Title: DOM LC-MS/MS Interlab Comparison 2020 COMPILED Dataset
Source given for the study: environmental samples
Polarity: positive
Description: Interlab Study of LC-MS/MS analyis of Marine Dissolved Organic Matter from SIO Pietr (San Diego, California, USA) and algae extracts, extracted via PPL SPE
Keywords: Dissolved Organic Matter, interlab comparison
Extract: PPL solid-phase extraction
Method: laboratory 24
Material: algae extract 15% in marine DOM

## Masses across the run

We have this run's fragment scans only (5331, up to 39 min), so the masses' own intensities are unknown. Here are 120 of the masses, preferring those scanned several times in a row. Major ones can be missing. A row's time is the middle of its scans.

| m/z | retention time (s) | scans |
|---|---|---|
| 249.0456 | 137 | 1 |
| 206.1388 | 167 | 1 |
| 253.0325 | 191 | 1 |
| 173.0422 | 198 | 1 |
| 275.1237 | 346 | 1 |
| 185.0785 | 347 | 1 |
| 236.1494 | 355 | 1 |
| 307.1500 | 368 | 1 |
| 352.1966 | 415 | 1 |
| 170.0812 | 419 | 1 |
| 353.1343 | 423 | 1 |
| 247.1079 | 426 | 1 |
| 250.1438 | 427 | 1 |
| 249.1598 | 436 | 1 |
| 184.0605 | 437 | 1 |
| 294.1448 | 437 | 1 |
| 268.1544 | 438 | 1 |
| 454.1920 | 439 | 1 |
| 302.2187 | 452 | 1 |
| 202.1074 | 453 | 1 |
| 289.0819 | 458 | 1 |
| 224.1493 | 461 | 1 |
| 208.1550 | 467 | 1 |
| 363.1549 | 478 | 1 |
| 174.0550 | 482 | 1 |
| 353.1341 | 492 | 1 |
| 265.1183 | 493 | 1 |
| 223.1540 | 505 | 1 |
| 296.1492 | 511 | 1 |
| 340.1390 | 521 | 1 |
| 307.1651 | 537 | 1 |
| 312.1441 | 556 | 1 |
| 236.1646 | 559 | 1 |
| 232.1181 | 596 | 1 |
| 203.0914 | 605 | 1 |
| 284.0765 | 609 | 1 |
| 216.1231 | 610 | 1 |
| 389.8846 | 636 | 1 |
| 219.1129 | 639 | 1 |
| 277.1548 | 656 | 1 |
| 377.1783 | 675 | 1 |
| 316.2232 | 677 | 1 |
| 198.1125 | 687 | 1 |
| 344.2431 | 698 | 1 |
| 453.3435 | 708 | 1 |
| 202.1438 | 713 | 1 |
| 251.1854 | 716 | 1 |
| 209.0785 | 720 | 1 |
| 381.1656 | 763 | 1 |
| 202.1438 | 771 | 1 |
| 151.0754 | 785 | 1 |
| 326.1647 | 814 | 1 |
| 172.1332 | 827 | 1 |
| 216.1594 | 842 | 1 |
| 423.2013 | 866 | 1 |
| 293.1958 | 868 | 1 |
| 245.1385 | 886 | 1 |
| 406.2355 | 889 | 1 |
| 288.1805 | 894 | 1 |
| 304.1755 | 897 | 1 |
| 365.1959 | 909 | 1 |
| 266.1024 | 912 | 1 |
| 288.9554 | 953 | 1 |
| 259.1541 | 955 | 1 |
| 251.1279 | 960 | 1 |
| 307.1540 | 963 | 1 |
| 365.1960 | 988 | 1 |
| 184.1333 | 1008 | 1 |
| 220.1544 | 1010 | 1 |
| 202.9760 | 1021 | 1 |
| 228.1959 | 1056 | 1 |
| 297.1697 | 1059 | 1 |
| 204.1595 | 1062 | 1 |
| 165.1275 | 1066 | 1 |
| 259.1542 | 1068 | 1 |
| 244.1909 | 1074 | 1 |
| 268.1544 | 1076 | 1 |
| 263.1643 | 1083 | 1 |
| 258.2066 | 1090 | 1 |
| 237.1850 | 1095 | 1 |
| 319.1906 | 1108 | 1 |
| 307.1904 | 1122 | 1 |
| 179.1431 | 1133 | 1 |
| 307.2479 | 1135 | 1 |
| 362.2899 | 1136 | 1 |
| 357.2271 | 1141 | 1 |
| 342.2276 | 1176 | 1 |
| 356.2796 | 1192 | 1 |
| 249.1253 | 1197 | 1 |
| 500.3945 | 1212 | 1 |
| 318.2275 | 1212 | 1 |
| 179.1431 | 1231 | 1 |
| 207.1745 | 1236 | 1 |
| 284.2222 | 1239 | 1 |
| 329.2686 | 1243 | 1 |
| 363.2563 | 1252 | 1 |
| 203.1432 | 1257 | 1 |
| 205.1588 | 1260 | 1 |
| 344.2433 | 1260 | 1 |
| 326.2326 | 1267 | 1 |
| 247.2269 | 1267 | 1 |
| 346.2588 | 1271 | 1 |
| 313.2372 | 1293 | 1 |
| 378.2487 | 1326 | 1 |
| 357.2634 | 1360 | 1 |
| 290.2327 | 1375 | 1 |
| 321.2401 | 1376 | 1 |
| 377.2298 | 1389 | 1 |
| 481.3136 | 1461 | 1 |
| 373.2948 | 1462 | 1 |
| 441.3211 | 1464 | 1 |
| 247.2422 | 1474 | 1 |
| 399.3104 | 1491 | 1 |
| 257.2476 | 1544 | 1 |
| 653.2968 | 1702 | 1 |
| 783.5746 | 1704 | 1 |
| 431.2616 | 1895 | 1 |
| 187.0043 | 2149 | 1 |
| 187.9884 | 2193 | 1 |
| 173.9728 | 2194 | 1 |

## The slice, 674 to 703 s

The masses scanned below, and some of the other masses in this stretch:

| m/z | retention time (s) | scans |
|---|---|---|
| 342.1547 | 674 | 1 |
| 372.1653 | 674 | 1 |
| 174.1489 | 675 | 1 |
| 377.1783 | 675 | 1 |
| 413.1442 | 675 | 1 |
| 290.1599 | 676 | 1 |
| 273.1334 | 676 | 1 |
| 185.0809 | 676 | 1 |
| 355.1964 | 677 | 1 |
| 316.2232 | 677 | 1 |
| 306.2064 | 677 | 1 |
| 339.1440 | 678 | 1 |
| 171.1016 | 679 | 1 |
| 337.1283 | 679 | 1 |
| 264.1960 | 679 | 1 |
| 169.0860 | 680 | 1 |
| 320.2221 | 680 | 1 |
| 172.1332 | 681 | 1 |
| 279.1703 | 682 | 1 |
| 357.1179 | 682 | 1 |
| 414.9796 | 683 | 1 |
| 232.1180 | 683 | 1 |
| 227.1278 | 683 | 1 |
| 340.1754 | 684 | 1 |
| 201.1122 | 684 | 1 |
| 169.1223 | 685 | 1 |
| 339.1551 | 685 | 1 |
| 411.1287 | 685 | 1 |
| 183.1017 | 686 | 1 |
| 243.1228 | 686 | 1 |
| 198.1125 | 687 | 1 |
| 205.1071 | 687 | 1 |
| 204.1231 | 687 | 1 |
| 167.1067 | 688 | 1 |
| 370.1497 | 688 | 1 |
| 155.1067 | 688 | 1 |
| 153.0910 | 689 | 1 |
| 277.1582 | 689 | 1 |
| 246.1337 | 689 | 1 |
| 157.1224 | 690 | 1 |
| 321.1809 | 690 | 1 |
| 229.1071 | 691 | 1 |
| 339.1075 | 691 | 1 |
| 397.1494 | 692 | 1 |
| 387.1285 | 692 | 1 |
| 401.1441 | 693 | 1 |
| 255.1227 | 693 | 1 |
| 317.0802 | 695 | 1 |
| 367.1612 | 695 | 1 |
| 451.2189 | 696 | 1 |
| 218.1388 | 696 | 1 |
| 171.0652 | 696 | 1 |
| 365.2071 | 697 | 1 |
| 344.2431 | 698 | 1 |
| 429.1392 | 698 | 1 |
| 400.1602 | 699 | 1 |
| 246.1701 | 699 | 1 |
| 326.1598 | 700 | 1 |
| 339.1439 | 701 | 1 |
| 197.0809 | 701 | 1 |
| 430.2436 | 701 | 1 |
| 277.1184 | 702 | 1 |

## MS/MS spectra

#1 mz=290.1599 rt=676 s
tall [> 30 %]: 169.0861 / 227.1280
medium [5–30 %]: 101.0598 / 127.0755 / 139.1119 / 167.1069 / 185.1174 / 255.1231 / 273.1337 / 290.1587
C13H24NO6+; most likely C13H20O6 as [M+NH4]+. No structure assigned.
Assigned peaks: 101.0598 C5H9O2+; 127.0755 C7H11O2+; 139.1119 C9H15O+; 167.1069 C10H15O2+; 169.0861 C9H13O3+; 185.1174 C10H17O3+; 227.1280 C12H19O4+ (CH5NO2 lost); 255.1231 C13H19O5+ (H2O + NH3 lost); 273.1337 C13H21O6+ (NH3 lost); 290.1587 C13H24NO6+ precursor
Chance of each structure for C13H20O6 [M+NH4]+: 6,8-dioxotridecanedioic acid, O=C(O)CCCCC(=O)CC(=O)CCCCC(=O)O: 0.05; CCC1CC(=O)OC(C)CC(=O)OC(C)CC(=O)O1: 0.03; CC(C)(CC(=O)CC(=O)CC(C)(C)C(=O)O)C(=O)O (in silico): 0.03; something else: 0.89

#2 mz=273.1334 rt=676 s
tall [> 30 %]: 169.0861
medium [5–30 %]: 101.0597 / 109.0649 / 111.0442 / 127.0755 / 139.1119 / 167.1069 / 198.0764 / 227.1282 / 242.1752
Elutes with scan 1, and together they fit one molecule, C13H20O6, as [M+NH4]+ there and [M+H]+ here. So this ion is probably C13H21O6+.
Assigned peaks: 101.0597 C5H9O2+; 109.0649 C7H9O+; 111.0442 C6H7O2+; 127.0755 C7H11O2+; 139.1119 C9H15O+; 167.1069 C10H15O2+; 169.0861 C9H13O3+; 227.1282 C12H19O4+ (CH2O2 lost)

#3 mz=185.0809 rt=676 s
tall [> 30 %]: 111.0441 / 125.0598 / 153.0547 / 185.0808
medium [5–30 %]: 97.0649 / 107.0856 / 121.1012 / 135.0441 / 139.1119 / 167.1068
Ion formula C9H13O4+; adduct and structure open.
Assigned peaks: 97.0649 C6H9O+ (C3H4O3 lost); 107.0856 C8H11+ (CH2O4 lost); 111.0441 C6H7O2+ (C3H6O2 lost); 125.0598 C7H9O2+ (C2H4O2 lost); 135.0441 C8H7O2+; 153.0547 C8H9O3+ (CH4O lost); 185.0808 C9H13O4+ precursor

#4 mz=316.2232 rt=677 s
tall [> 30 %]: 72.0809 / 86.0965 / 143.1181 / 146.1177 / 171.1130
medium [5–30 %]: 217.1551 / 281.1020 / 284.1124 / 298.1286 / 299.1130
C15H30N3O4+; most likely C15H29N3O4 as [M+H]+. No structure assigned.
Assigned peaks: 72.0809 C4H10N+; 86.0965 C5H12N+; 143.1181 C7H15N2O+; 146.1177 C7H16NO2+; 171.1130 C8H15N2O2+; 217.1551 C10H21N2O3+ (C5H9NO lost)

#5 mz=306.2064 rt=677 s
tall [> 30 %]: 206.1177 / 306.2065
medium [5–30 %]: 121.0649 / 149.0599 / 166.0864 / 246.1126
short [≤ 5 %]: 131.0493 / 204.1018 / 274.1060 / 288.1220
C18H28NO3+; most likely C18H27NO3 as [M+H]+. No structure assigned.
Assigned peaks: 121.0649 C8H9O+; 131.0493 C9H7O+; 149.0599 C9H9O2+; 166.0864 C9H12NO2+; 204.1018 C12H14NO2+; 206.1177 C12H16NO2+; 306.2065 C18H28NO3+ precursor
Chance of each structure for C18H27NO3 [M+H]+: CC1(C)CC(O)CC(C)(C)N1CCOC(=O)c1ccccc1 (in silico): 0.13; something else: 0.87

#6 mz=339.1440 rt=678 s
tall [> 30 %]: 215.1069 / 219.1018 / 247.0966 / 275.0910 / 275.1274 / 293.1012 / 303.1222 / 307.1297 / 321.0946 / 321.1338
C17H23O7+; most likely C17H22O7 as [M+H]+. No structure assigned.
Assigned peaks: 215.1069 C14H15O2+; 219.1018 C13H15O3+; 247.0966 C14H15O4+ (C3H8O3 lost); 275.0910 C15H15O5+; 275.1274 C16H19O4+ (CH2O2 + H2O lost); 303.1222 C17H19O5+ (2 H2O lost); 321.1338 C17H21O6+ (H2O lost)

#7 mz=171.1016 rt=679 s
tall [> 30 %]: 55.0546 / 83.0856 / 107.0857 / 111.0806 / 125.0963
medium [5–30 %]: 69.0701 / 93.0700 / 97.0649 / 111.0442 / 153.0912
Ion formula C9H15O3+; adduct and structure open. Likely class: Lactones.
Assigned peaks: 55.0546 C4H7+; 69.0701 C5H9+; 83.0856 C6H11+ (C3H4O3 lost); 93.0700 C7H9+ (C2H6O3 lost); 97.0649 C6H9O+ (C3H6O2 lost); 107.0857 C8H11+ (CH2O2 + H2O lost); 111.0442 C6H7O2+ (C3H8O lost); 111.0806 C7H11O+ (C2H4O2 lost); 125.0963 C8H13O+ (CH2O2 lost); 153.0912 C9H13O2+ (H2O lost)

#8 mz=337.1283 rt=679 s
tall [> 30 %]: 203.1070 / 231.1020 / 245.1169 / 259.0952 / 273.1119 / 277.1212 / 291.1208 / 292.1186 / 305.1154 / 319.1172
Ion formula C17H21O7+; adduct and structure open.
Assigned peaks: 203.1070 C13H15O2+; 231.1020 C14H15O3+; 245.1169 C15H17O3+ (C2H4O4 lost); 273.1119 C16H17O4+ (CH2O2 + H2O lost); 319.1172 C17H19O6+ (H2O lost)

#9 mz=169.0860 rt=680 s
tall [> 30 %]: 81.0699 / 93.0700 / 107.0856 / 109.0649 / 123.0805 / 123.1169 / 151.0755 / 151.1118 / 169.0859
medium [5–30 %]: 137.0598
Ion formula C9H13O3+; adduct and structure open.
Assigned peaks: 81.0699 C6H9+ (C3H4O3 lost); 93.0700 C7H9+ (C2H4O3 lost); 107.0856 C8H11+ (CH2O3 lost); 109.0649 C7H9O+ (C2H4O2 lost); 123.0805 C8H11O+ (CH2O2 lost); 137.0598 C8H9O2+ (CH4O lost); 151.0755 C9H11O2+ (H2O lost); 169.0859 C9H13O3+ precursor

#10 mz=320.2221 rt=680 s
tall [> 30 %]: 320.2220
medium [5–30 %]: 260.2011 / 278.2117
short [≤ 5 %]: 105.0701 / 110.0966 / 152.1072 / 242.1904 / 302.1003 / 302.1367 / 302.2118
Ion formula C19H30NO3+; adduct and structure open.
Assigned peaks: 105.0701 C8H9+; 110.0966 C7H12N+; 152.1072 C9H14NO+; 242.1904 C17H24N+ (C2H6O3 lost); 260.2011 C17H26NO+ (C2H4O2 lost); 278.2117 C17H28NO2+ (C2H2O lost); 302.2118 C19H28NO2+ (H2O lost); 320.2220 C19H30NO3+ precursor

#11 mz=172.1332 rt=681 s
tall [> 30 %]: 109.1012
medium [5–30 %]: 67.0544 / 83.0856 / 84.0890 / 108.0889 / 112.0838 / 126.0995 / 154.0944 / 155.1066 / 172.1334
C9H18NO2+; most likely C9H14O2 as [M+NH4]+. No structure assigned.
Assigned peaks: 67.0544 C5H7+; 83.0856 C6H11+ (C3H7NO2 lost); 109.1012 C8H13+ (CH5NO2 lost); 155.1066 C9H15O2+ (NH3 lost); 172.1334 C9H18NO2+ precursor

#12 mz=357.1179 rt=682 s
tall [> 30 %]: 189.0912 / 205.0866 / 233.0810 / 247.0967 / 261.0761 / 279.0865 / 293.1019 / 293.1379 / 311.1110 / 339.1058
C16H21O9+; most likely C16H20O9 as [M+H]+. No structure assigned.
Assigned peaks: 189.0912 C12H13O2+; 205.0866 C12H13O3+; 233.0810 C13H13O4+; 247.0967 C14H15O4+; 261.0761 C14H13O5+; 279.0865 C14H15O6+ (C2H6O3 lost); 293.1019 C15H17O6+ (CH2O2 + H2O lost)

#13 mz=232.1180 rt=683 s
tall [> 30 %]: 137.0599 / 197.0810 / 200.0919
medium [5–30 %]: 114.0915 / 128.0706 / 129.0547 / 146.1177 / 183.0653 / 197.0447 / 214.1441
Ion formula C10H18NO5+; adduct and structure open.
Assigned peaks: 129.0547 C6H9O3+; 137.0599 C8H9O2+; 183.0653 C9H11O4+; 197.0810 C10H13O4+ (H2O + NH3 lost); 200.0919 C9H14NO4+ (CH4O lost)

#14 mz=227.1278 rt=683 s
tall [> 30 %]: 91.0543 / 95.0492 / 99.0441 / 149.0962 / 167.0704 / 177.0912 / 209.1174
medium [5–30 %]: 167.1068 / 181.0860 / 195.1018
C12H19O4+; most likely C12H18O4 as [M+H]+. No structure assigned.
Assigned peaks: 91.0543 C7H7+; 95.0492 C6H7O+; 99.0441 C5H7O2+; 149.0962 C10H13O+ (C2H6O3 lost); 167.0704 C9H11O3+ (C3H8O lost); 167.1068 C10H15O2+ (C2H4O2 lost); 177.0912 C11H13O2+; 181.0860 C10H13O3+ (C2H6O lost); 195.1018 C11H15O3+ (CH4O lost); 209.1174 C12H17O3+ (H2O lost)

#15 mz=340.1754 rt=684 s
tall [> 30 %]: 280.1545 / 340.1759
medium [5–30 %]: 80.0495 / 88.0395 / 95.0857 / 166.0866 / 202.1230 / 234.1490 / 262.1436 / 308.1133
C17H26NO6+; most likely C17H25NO6 as [M+H]+. No structure assigned.
Assigned peaks: 80.0495 C5H6N+; 88.0395 C3H6NO2+; 95.0857 C7H11+; 166.0866 C9H12NO2+; 202.1230 C13H16NO+; 234.1490 C14H20NO2+; 262.1436 C15H20NO3+ (C2H6O3 lost); 280.1545 C15H22NO4+ (C2H4O2 lost); 340.1759 C17H26NO6+ precursor

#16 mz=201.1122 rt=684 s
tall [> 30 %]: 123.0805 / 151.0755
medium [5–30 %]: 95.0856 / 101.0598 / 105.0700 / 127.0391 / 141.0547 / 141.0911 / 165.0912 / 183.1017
Ion formula C10H17O4+; adduct and structure open.
Assigned peaks: 95.0856 C7H11+; 101.0598 C5H9O2+; 105.0700 C8H9+; 123.0805 C8H11O+ (C2H6O3 lost); 127.0391 C6H7O3+ (C4H10O lost); 141.0547 C7H9O3+ (C3H8O lost); 141.0911 C8H13O2+ (C2H4O2 lost); 151.0755 C9H11O2+; 165.0912 C10H13O2+ (2 H2O lost); 183.1017 C10H15O3+ (H2O lost)

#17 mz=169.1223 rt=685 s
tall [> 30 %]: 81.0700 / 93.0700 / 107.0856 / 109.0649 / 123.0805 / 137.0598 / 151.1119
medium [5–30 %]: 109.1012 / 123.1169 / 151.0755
Ion formula C10H17O2+; adduct and structure open.
Assigned peaks: 81.0700 C6H9+ (C4H8O2 lost); 93.0700 C7H9+ (C3H8O2 lost); 107.0856 C8H11+ (C2H6O2 lost); 109.0649 C7H9O+ (C3H8O lost); 109.1012 C8H13+ (C2H4O2 lost); 123.0805 C8H11O+ (C2H6O lost); 123.1169 C9H15+ (CH2O2 lost); 151.1119 C10H15O+ (H2O lost)

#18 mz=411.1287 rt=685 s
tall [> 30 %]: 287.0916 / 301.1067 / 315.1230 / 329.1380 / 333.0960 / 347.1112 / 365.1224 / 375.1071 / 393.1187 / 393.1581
Ion formula C19H23O10+; adduct and structure open.
Assigned peaks: 287.0916 C16H15O5+; 301.1067 C17H17O5+; 315.1230 C18H19O5+ (CH4O5 lost); 365.1224 C18H21O8+ (CH2O2 lost); 375.1071 C19H19O8+ (2 H2O lost); 393.1187 C19H21O9+ (H2O lost)
Chance of each structure for C19H22O10 [M+H]+: C=C(C)C1C(O)C2OC(=O)C34OC5OC(=O)CC51C23C(O)C(CO)OC(=O)C4C: 0.08; C=C(C)C1C(O)C2OC(=O)C34OC5OC(=O)C(O)C51C23CC(CO)OC(=O)C4C: 0.05; something else: 0.87

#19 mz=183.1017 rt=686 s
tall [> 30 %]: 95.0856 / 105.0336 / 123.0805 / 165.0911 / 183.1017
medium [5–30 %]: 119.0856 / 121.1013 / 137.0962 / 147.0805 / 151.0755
Ion formula C10H15O3+; adduct and structure open.
Assigned peaks: 95.0856 C7H11+ (C3H4O3 lost); 105.0336 C7H5O+; 119.0856 C9H11+ (CH2O2 + H2O lost); 121.1013 C9H13+ (CH2O3 lost); 123.0805 C8H11O+ (C2H4O2 lost); 137.0962 C9H13O+ (CH2O2 lost); 147.0805 C10H11O+ (2 H2O lost); 151.0755 C9H11O2+ (CH4O lost); 165.0911 C10H13O2+ (H2O lost); 183.1017 C10H15O3+ precursor

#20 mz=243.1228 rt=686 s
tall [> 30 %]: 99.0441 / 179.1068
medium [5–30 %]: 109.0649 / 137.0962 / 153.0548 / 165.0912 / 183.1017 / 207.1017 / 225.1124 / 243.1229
C12H19O5+; most likely C12H18O5 as [M+H]+. No structure assigned.
Assigned peaks: 99.0441 C5H7O2+; 109.0649 C7H9O+; 137.0962 C9H13O+; 153.0548 C8H9O3+ (C4H10O2 lost); 165.0912 C10H13O2+ (C2H6O3 lost); 179.1068 C11H15O2+ (CH2O2 + H2O lost); 183.1017 C10H15O3+ (C2H4O2 lost); 207.1017 C12H15O3+ (2 H2O lost); 225.1124 C12H17O4+ (H2O lost); 243.1229 C12H19O5+ precursor

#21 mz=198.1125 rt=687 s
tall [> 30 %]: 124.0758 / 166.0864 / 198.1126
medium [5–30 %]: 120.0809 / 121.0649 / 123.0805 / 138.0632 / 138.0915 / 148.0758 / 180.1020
Ion formula C10H16NO3+; adduct and structure open.
Assigned peaks: 120.0809 C8H10N+ (C2H6O3 lost); 121.0649 C8H9O+ (C2H7NO2 lost); 123.0805 C8H11O+ (C2H5NO2 lost); 124.0758 C7H10NO+ (C3H6O2 lost); 138.0915 C8H12NO+ (C2H4O2 lost); 148.0758 C9H10NO+; 166.0864 C9H12NO2+ (CH4O lost); 180.1020 C10H14NO2+ (H2O lost); 198.1126 C10H16NO3+ precursor

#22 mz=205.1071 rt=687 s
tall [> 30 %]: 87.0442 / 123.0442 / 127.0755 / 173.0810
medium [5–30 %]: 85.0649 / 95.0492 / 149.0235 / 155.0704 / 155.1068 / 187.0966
C9H17O5+; most likely C9H16O5 as [M+H]+. No structure assigned.
Assigned peaks: 85.0649 C5H9O+; 87.0442 C4H7O2+; 95.0492 C6H7O+; 123.0442 C7H7O2+; 127.0755 C7H11O2+ (C2H6O3 lost); 155.0704 C8H11O3+; 173.0810 C8H13O4+ (CH4O lost); 187.0966 C9H15O4+ (H2O lost)

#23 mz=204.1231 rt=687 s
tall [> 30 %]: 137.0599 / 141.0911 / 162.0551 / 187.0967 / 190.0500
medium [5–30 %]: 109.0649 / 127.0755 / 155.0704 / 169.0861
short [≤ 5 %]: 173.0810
C9H18NO4+; most likely C9H14O4 as [M+NH4]+. No structure assigned.
Assigned peaks: 109.0649 C7H9O+; 127.0755 C7H11O2+ (C2H7NO2 lost); 137.0599 C8H9O2+; 141.0911 C8H13O2+ (CH5NO2 lost); 155.0704 C8H11O3+; 169.0861 C9H13O3+ (H2O + NH3 lost); 173.0810 C8H13O4+ (CH5N lost); 187.0967 C9H15O4+ (NH3 lost)

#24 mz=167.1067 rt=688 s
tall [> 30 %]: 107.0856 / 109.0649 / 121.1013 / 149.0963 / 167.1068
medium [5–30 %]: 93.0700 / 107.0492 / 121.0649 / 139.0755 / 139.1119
Ion formula C10H15O2+; adduct and structure open. May be an in-source fragment.
Assigned peaks: 93.0700 C7H9+ (C3H6O2 lost); 107.0492 C7H7O+ (C3H8O lost); 107.0856 C8H11+ (C2H4O2 lost); 109.0649 C7H9O+ (C3H6O lost); 121.0649 C8H9O+ (C2H6O lost); 121.1013 C9H13+ (CH2O2 lost); 139.0755 C8H11O2+ (C2H4 lost); 139.1119 C9H15O+ (CO lost); 149.0963 C10H13O+ (H2O lost); 167.1068 C10H15O2+ precursor

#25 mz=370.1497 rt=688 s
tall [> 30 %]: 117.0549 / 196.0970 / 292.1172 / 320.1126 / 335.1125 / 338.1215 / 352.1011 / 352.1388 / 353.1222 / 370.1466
Ion formula C17H24NO8+; adduct and structure open.
Assigned peaks: 117.0549 C5H9O3+; 196.0970 C10H14NO3+; 292.1172 C15H18NO5+ (C2H6O3 lost); 320.1126 C16H18NO6+; 335.1125 C17H19O7+ (H2O + NH3 lost); 352.1388 C17H22NO7+ (H2O lost); 370.1466 C17H24NO8+ precursor

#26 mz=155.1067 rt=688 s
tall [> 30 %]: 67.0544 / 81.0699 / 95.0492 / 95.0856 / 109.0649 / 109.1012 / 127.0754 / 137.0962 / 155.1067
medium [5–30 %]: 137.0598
C9H15O2+; most likely C9H14O2 as [M+H]+. No structure assigned.
Assigned peaks: 67.0544 C5H7+ (C4H8O2 lost); 81.0699 C6H9+ (C3H6O2 lost); 95.0492 C6H7O+ (C3H8O lost); 95.0856 C7H11+ (C2H4O2 lost); 109.0649 C7H9O+ (C2H6O lost); 109.1012 C8H13+ (CH2O2 lost); 127.0754 C7H11O2+ (C2H4 lost); 137.0962 C9H13O+ (H2O lost); 155.1067 C9H15O2+ precursor
Chance of each structure for C9H14O2 [M+H]+: 5-pent-1-enyloxolan-2-one, CCCC=CC1CCC(=O)O1: 0.18; something else: 0.82

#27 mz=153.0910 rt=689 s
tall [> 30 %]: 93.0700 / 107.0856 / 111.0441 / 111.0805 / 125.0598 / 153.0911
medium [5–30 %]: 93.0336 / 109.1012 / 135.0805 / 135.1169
Ion formula C9H13O2+; adduct and structure open.
Assigned peaks: 93.0336 C6H5O+ (C3H8O lost); 93.0700 C7H9+ (C2H4O2 lost); 107.0856 C8H11+ (CH2O2 lost); 109.1012 C8H13+ (CO2 lost); 111.0441 C6H7O2+ (C3H6 lost); 111.0805 C7H11O+ (C2H2O lost); 125.0598 C7H9O2+ (C2H4 lost); 135.0805 C9H11O+ (H2O lost); 153.0911 C9H13O2+ precursor

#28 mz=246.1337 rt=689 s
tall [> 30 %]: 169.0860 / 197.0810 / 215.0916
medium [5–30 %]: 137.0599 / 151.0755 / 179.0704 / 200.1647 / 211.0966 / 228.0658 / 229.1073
C11H20NO5+; most likely C11H16O5 as [M+NH4]+. No structure assigned.
Assigned peaks: 137.0599 C8H9O2+; 151.0755 C9H11O2+; 169.0860 C9H13O3+ (C2H7NO2 lost); 179.0704 C10H11O3+; 197.0810 C10H13O4+; 211.0966 C11H15O4+ (H2O + NH3 lost); 215.0916 C10H15O5+ (CH5N lost); 229.1073 C11H17O5+ (NH3 lost)

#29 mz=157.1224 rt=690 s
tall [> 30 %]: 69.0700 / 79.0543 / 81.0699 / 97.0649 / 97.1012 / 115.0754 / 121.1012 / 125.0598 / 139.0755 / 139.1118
C9H17O2+; most likely C9H16O2 as [M+H]+. No structure assigned.
Assigned peaks: 69.0700 C5H9+ (C4H8O2 lost); 79.0543 C6H7+; 81.0699 C6H9+ (C3H8O2 lost); 97.0649 C6H9O+ (C3H8O lost); 97.1012 C7H13+ (C2H4O2 lost); 115.0754 C6H11O2+ (C3H6 lost); 121.1012 C9H13+ (2 H2O lost); 139.1118 C9H15O+ (H2O lost)
Chance of each structure for C9H16O2 [M+H]+: Hept-trans-2-en-1-yl acetate, CCCCC=CCOC(C)=O: 0.25; Allyl hexanoate, C=CCOC(=O)CCCCC: 0.08; hex-2-en-1-yl propanoate, CCCC=CCOC(=O)CC: 0.05; Delta-nonalactone, CCCCC1CCCC(=O)O1: 0.04; something else: 0.58

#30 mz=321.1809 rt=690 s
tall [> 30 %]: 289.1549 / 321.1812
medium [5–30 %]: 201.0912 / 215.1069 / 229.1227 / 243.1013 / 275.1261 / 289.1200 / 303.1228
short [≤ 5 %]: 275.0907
Losses from the precursor: CH4O to 289.1549. Ranked ion formulas (unconfirmed): C17H25N2O4+ 0.25.

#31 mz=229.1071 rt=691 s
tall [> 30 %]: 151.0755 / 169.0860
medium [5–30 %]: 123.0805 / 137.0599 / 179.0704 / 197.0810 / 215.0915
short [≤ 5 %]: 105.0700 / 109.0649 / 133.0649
Ion formula C11H17O5+; adduct and structure open.
Assigned peaks: 109.0649 C7H9O+; 123.0805 C8H11O+; 133.0649 C9H9O+; 137.0599 C8H9O2+ (C3H8O3 lost); 151.0755 C9H11O2+ (C2H6O3 lost); 169.0860 C9H13O3+ (C2H4O2 lost); 179.0704 C10H11O3+; 197.0810 C10H13O4+ (CH4O lost); 215.0915 C10H15O5+ (CH2 lost)

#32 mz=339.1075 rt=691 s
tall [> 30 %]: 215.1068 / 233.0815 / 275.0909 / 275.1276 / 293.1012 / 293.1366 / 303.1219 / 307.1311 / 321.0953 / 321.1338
Ion formula probably C16H19O8+. This ion alone may not settle the call.
Assigned peaks: 215.1068 C14H15O2+; 233.0815 C13H13O4+; 275.0909 C15H15O5+ (CH2O2 + H2O lost)

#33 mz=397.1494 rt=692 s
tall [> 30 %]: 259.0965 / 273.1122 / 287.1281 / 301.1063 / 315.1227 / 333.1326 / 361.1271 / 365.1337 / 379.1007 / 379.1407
C19H25O9+; most likely C19H24O9 as [M+H]+. No structure assigned.
Assigned peaks: 259.0965 C15H15O4+; 273.1122 C16H17O4+; 287.1281 C17H19O4+; 315.1227 C18H19O5+; 333.1326 C18H21O6+ (CH2O2 + H2O lost)

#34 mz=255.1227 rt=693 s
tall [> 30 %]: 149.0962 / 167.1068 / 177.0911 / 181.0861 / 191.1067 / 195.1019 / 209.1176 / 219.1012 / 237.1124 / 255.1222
C13H19O5+; most likely C13H18O5 as [M+H]+. No structure assigned.
Assigned peaks: 149.0962 C10H13O+; 167.1068 C10H15O2+ (C3H4O3 lost); 177.0911 C11H13O2+ (C2H6O3 lost); 181.0861 C10H13O3+ (C3H6O2 lost); 191.1067 C12H15O2+ (CH2O2 + H2O lost); 195.1019 C11H15O3+ (C2H4O2 lost); 209.1176 C12H17O3+ (CH2O2 lost); 219.1012 C13H15O3+ (2 H2O lost); 237.1124 C13H17O4+ (H2O lost); 255.1222 C13H19O5+ precursor

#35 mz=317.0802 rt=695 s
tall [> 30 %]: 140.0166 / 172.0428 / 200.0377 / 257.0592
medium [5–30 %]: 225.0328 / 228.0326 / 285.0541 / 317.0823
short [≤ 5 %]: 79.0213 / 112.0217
C12H17N2O6S+; most likely C12H16N2O6S as [M+H]+. No structure assigned. Likely class: Carboxylic acids and derivatives.
Assigned peaks: 79.0213 C2H7OS+; 112.0217 C5H6NS+; 140.0166 C6H6NOS+; 172.0428 C7H10NO2S+; 200.0377 C8H10NO3S+; 225.0328 C9H9N2O3S+ (C3H8O3 lost); 228.0326 C9H10NO4S+ (C3H7NO2 lost); 257.0592 C10H13N2O4S+ (C2H4O2 lost); 285.0541 C11H13N2O5S+ (CH4O lost); 317.0823 C12H17N2O6S+ precursor
Chance of each structure for C12H16N2O6S [M+H]+: COC(=O)CNC(=O)C1CSC2(C(=O)OC)CCC(=O)N12 (in silico): 0.11; something else: 0.89

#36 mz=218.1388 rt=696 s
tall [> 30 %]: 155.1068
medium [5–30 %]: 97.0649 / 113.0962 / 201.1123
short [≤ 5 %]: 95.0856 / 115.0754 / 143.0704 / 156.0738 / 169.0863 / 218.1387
Ion formula C10H20NO4+; adduct and structure open.
Assigned peaks: 95.0856 C7H11+; 97.0649 C6H9O+; 113.0962 C7H13O+; 143.0704 C7H11O3+ (C3H9NO lost); 155.1068 C9H15O2+ (CH5NO2 lost); 201.1123 C10H17O4+ (NH3 lost); 218.1387 C10H20NO4+ precursor

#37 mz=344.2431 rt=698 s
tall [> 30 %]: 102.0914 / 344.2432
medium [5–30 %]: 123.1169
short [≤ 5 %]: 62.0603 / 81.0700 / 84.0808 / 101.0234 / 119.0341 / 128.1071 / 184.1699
C18H34NO5+; most likely C18H33NO5 as [M+H]+. No structure assigned.
Assigned peaks: 102.0914 C5H12NO+; 123.1169 C9H15+; 128.1071 C7H14NO+; 184.1699 C11H22NO+; 344.2432 C18H34NO5+ precursor
Chance of each structure for C18H33NO5 [M+H]+: CCCOC(=O)CCC(=O)OC1CC(C)(C)N(CCO)C(C)(C)C1 (in silico): 0.07; CC(C)OC(=O)CCC(=O)OC1CC(C)(C)N(CCO)C(C)(C)C1 (in silico): 0.04; something else: 0.89

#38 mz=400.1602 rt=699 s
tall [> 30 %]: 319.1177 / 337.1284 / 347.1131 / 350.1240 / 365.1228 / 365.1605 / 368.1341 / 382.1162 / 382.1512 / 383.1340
Losses from the precursor: NH3 to 383.1340, CH4O to 368.1341, H2O + NH3 to 365.1228. Ranked ion formulas (unconfirmed): C18H26NO9+ 0.91. If C18H26NO9+: assigned ions: 383.1340 C18H23O9+, 382.1512 C18H24NO8+, 368.1341 C17H22NO8+, 365.1228 C18H21O8+, 350.1240 C17H20NO7+, 347.1131 C18H19O7+, 337.1284 C17H21O7+, 319.1177 C17H19O6+.

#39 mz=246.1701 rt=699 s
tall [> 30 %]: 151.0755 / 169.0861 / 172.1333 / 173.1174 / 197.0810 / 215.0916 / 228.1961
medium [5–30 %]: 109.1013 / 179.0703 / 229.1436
Ion formula C12H24NO4+; adduct and structure open.
Assigned peaks: 109.1013 C8H13+; 151.0755 C9H11O2+; 169.0861 C9H13O3+; 172.1333 C9H18NO2+ (C3H6O2 lost); 173.1174 C9H17O3+ (C3H7NO lost); 229.1436 C12H21O4+ (NH3 lost)

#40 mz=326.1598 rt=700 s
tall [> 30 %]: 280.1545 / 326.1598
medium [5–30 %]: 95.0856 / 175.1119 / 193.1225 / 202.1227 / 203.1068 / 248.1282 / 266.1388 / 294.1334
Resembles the [M+H]+ spectrum of 3-Pyrrolidineacetic acid, 2-carboxy-4-[(1Z,3E,5R)-5-carboxy-1-methyl-1,3-hexadien-1-yl]-, (2S,3S,4S)- (CC(=CC=CC(C)C(=O)O)C1CNC(C(=O)O)C1CC(=O)O, m/z 312.1442); the precursor differs by +CH2. 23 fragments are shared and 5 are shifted. Formula C16H23NO6, [M+H]+. Treat the relationship as a lead only.
Assigned peaks: 95.0856 C7H11+; 175.1119 C12H15O+; 193.1225 C12H17O2+; 202.1227 C13H16NO+; 203.1068 C13H15O2+; 248.1282 C14H18NO3+ (C2H6O3 lost); 266.1388 C14H20NO4+ (C2H4O2 lost); 280.1545 C15H22NO4+ (CH2O2 lost); 294.1334 C15H20NO5+ (CH4O lost); 326.1598 C16H24NO6+ precursor

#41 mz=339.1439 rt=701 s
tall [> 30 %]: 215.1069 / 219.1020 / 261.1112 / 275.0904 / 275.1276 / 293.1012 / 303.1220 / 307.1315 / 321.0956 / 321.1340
C17H23O7+; most likely C17H22O7 as [M+H]+. No structure assigned.
Assigned peaks: 215.1069 C14H15O2+; 219.1020 C13H15O3+; 275.1276 C16H19O4+ (CH2O2 + H2O lost); 303.1220 C17H19O5+ (2 H2O lost); 321.1340 C17H21O6+ (H2O lost)

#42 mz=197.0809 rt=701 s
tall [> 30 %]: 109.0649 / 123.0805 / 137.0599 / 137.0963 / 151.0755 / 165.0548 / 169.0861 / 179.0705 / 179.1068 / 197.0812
Ion formula C10H13O4+; adduct and structure open.
Assigned peaks: 109.0649 C7H9O+ (C3H4O3 lost); 123.0805 C8H11O+ (C2H2O3 lost); 137.0599 C8H9O2+ (C2H4O2 lost); 151.0755 C9H11O2+ (CH2O2 lost); 165.0548 C9H9O3+ (CH4O lost); 169.0861 C9H13O3+ (CO lost); 179.0705 C10H11O3+ (H2O lost); 197.0812 C10H13O4+ precursor

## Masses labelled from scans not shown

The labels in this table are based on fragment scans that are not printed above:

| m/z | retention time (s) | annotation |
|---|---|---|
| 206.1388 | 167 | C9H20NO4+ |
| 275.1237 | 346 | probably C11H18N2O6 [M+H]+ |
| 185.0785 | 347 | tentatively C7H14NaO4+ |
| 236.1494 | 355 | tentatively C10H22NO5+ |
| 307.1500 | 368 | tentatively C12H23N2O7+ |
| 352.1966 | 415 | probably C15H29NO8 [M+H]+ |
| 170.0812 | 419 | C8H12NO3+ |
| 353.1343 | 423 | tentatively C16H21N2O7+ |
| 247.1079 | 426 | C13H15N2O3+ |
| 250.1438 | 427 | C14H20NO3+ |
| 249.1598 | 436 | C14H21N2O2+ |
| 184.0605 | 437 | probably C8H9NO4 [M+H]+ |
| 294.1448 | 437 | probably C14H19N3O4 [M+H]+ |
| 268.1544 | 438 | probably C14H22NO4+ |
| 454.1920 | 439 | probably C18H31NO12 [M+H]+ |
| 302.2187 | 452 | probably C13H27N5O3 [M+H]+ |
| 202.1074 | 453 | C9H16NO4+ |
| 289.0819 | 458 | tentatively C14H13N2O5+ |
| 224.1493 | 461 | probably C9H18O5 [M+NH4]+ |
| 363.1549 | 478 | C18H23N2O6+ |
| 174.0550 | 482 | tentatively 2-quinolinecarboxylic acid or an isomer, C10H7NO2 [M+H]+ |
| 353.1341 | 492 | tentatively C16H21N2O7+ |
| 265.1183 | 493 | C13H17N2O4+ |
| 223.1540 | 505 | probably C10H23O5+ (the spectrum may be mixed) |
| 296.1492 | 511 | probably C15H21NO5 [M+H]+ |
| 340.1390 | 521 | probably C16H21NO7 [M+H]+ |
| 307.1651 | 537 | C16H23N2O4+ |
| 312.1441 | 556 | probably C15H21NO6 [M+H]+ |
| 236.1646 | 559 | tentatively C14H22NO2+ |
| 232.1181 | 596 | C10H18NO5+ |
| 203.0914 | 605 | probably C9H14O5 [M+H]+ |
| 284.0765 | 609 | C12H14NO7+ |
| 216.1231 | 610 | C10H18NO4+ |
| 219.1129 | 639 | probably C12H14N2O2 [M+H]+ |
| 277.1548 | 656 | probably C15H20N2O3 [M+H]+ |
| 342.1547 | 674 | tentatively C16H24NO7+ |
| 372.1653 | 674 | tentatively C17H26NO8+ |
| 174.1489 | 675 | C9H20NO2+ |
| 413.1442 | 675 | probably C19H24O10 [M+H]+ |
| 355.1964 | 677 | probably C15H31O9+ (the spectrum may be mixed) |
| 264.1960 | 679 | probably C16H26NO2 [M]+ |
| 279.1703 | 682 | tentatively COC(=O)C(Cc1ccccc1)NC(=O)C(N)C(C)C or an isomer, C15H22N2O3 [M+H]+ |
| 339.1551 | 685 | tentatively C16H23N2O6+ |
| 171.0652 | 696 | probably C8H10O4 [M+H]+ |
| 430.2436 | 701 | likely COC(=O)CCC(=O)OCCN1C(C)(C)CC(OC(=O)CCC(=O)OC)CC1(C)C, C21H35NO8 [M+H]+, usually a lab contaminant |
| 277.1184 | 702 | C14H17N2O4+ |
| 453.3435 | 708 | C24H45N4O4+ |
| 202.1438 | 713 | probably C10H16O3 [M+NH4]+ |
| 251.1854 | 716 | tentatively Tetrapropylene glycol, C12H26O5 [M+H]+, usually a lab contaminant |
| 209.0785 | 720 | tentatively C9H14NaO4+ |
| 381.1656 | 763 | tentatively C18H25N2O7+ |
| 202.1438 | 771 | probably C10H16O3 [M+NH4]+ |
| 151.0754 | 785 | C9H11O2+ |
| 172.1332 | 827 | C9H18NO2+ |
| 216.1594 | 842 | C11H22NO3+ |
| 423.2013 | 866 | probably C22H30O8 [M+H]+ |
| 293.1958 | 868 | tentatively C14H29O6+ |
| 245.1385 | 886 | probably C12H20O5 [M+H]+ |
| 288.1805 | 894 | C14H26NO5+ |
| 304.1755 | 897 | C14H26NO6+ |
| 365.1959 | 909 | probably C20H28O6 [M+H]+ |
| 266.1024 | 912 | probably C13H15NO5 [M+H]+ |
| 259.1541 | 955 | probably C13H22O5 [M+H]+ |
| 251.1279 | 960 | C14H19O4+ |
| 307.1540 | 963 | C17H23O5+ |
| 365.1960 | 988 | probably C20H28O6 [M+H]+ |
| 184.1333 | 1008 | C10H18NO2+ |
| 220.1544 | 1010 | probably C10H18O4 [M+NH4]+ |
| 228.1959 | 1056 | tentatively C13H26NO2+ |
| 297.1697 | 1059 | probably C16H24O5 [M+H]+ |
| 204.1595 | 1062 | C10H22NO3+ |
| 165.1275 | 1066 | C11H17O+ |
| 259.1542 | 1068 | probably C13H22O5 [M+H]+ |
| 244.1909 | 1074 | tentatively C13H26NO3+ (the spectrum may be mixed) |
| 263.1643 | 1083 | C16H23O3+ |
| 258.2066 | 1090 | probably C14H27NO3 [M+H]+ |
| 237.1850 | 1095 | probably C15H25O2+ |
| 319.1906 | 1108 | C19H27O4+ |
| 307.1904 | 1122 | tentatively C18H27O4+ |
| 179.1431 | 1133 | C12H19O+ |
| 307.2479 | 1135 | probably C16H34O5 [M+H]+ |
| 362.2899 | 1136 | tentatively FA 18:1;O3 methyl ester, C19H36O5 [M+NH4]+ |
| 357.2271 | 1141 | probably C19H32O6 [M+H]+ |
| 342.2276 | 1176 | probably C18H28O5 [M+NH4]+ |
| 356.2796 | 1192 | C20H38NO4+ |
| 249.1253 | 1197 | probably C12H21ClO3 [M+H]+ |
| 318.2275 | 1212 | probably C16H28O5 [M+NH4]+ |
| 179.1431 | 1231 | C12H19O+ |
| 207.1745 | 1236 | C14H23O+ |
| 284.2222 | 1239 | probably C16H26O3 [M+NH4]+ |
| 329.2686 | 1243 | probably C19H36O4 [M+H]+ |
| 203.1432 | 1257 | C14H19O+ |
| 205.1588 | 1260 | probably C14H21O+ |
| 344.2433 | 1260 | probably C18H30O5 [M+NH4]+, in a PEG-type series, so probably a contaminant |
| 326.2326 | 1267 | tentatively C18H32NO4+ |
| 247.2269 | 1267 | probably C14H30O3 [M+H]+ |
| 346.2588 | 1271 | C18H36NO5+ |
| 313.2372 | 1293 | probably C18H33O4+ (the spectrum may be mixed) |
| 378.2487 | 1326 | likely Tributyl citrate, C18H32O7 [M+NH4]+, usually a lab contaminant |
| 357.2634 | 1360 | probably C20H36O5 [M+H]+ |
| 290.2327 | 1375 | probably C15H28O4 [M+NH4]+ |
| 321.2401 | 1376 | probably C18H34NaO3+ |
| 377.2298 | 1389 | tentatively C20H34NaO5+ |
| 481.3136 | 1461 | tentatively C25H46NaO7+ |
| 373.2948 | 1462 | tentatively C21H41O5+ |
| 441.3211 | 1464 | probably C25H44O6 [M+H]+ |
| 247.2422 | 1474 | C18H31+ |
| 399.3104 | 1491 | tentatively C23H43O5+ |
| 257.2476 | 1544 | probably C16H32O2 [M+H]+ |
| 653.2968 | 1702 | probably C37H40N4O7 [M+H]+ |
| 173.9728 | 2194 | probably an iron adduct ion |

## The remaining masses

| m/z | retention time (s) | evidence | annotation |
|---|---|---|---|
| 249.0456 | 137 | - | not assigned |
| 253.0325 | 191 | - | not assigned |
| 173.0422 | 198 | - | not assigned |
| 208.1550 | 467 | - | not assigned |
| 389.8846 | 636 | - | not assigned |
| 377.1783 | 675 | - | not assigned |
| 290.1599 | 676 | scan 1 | probably C13H20O6 [M+NH4]+ |
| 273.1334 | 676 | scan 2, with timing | probably [M+H]+ of the molecule that gives 290.1599 (C13H20O6) |
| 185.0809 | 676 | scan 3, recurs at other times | C9H13O4+ (perhaps background, or a peak's tail) |
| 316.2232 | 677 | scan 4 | probably C15H29N3O4 [M+H]+ |
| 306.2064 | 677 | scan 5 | probably C18H27NO3 [M+H]+ |
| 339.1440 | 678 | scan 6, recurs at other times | probably C17H22O7 [M+H]+ (perhaps background, or a peak's tail) |
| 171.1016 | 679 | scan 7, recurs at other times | C9H15O3+ (perhaps background, or a peak's tail) |
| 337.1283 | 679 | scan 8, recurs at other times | C17H21O7+ (perhaps background, or a peak's tail) |
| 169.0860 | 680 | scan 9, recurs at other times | C9H13O3+ (perhaps background, or a peak's tail) |
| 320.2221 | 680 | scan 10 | C19H30NO3+ |
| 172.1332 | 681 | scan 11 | probably C9H14O2 [M+NH4]+ |
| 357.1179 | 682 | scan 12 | probably C16H20O9 [M+H]+ |
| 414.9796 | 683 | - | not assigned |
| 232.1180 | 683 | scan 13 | C10H18NO5+ |
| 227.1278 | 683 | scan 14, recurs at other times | probably C12H18O4 [M+H]+ (perhaps background, or a peak's tail) |
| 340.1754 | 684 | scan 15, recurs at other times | probably C17H25NO6 [M+H]+ (perhaps background, or a peak's tail) |
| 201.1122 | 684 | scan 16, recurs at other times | C10H17O4+ (perhaps background, or a peak's tail) |
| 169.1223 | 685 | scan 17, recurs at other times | C10H17O2+ (perhaps background, or a peak's tail) |
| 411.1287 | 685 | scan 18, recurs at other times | C19H23O10+ (perhaps background, or a peak's tail) |
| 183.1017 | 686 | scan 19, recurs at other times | C10H15O3+ (perhaps background, or a peak's tail) |
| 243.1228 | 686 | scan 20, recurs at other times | probably C12H18O5 [M+H]+ (perhaps background, or a peak's tail) |
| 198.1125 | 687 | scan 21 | C10H16NO3+ |
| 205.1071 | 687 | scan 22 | probably C9H16O5 [M+H]+ |
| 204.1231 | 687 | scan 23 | probably C9H14O4 [M+NH4]+ |
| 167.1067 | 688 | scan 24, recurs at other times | C10H15O2+ (perhaps background, or a peak's tail) |
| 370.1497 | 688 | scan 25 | C17H24NO8+ |
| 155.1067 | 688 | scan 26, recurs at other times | probably C9H14O2 [M+H]+ (perhaps background, or a peak's tail) |
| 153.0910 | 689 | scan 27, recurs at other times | C9H13O2+ (perhaps background, or a peak's tail) |
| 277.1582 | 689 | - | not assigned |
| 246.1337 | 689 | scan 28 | probably C11H16O5 [M+NH4]+ |
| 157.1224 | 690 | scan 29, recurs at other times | probably C9H16O2 [M+H]+ (perhaps background, or a peak's tail) |
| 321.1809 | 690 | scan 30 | not assigned |
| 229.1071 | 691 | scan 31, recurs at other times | C11H17O5+ (perhaps background, or a peak's tail) |
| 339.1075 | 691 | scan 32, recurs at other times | tentatively C16H19O8+ (perhaps background, or a peak's tail) |
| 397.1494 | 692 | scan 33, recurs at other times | probably C19H24O9 [M+H]+ (perhaps background, or a peak's tail) |
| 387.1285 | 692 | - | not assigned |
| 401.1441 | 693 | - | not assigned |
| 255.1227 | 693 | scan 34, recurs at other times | probably C13H18O5 [M+H]+ (perhaps background, or a peak's tail) |
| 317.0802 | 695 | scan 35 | probably C12H16N2O6S [M+H]+ |
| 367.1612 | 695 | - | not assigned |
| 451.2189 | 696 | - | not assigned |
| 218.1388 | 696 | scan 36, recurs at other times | C10H20NO4+ (perhaps background, or a peak's tail) |
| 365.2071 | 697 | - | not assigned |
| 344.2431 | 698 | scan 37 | probably C18H33NO5 [M+H]+ |
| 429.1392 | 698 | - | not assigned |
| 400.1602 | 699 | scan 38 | not assigned |
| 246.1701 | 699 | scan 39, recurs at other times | C12H24NO4+ (perhaps background, or a peak's tail) |
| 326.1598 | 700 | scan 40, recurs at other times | probably C16H23NO6 [M+H]+ (perhaps background, or a peak's tail) |
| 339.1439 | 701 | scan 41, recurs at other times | probably C17H22O7 [M+H]+ (perhaps background, or a peak's tail) |
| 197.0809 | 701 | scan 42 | C10H13O4+ |
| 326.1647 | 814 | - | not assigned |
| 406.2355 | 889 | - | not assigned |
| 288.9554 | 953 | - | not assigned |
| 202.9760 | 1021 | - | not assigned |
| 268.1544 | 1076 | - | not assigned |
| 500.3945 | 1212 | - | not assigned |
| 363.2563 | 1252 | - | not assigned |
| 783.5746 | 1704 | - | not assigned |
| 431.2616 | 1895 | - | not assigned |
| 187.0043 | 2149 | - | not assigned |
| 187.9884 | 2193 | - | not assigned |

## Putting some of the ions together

- At 676 s, 2 masses probably come from one molecule, C13H20O6: 290.1599 [M+NH4]+ and 273.1334 [M+H]+.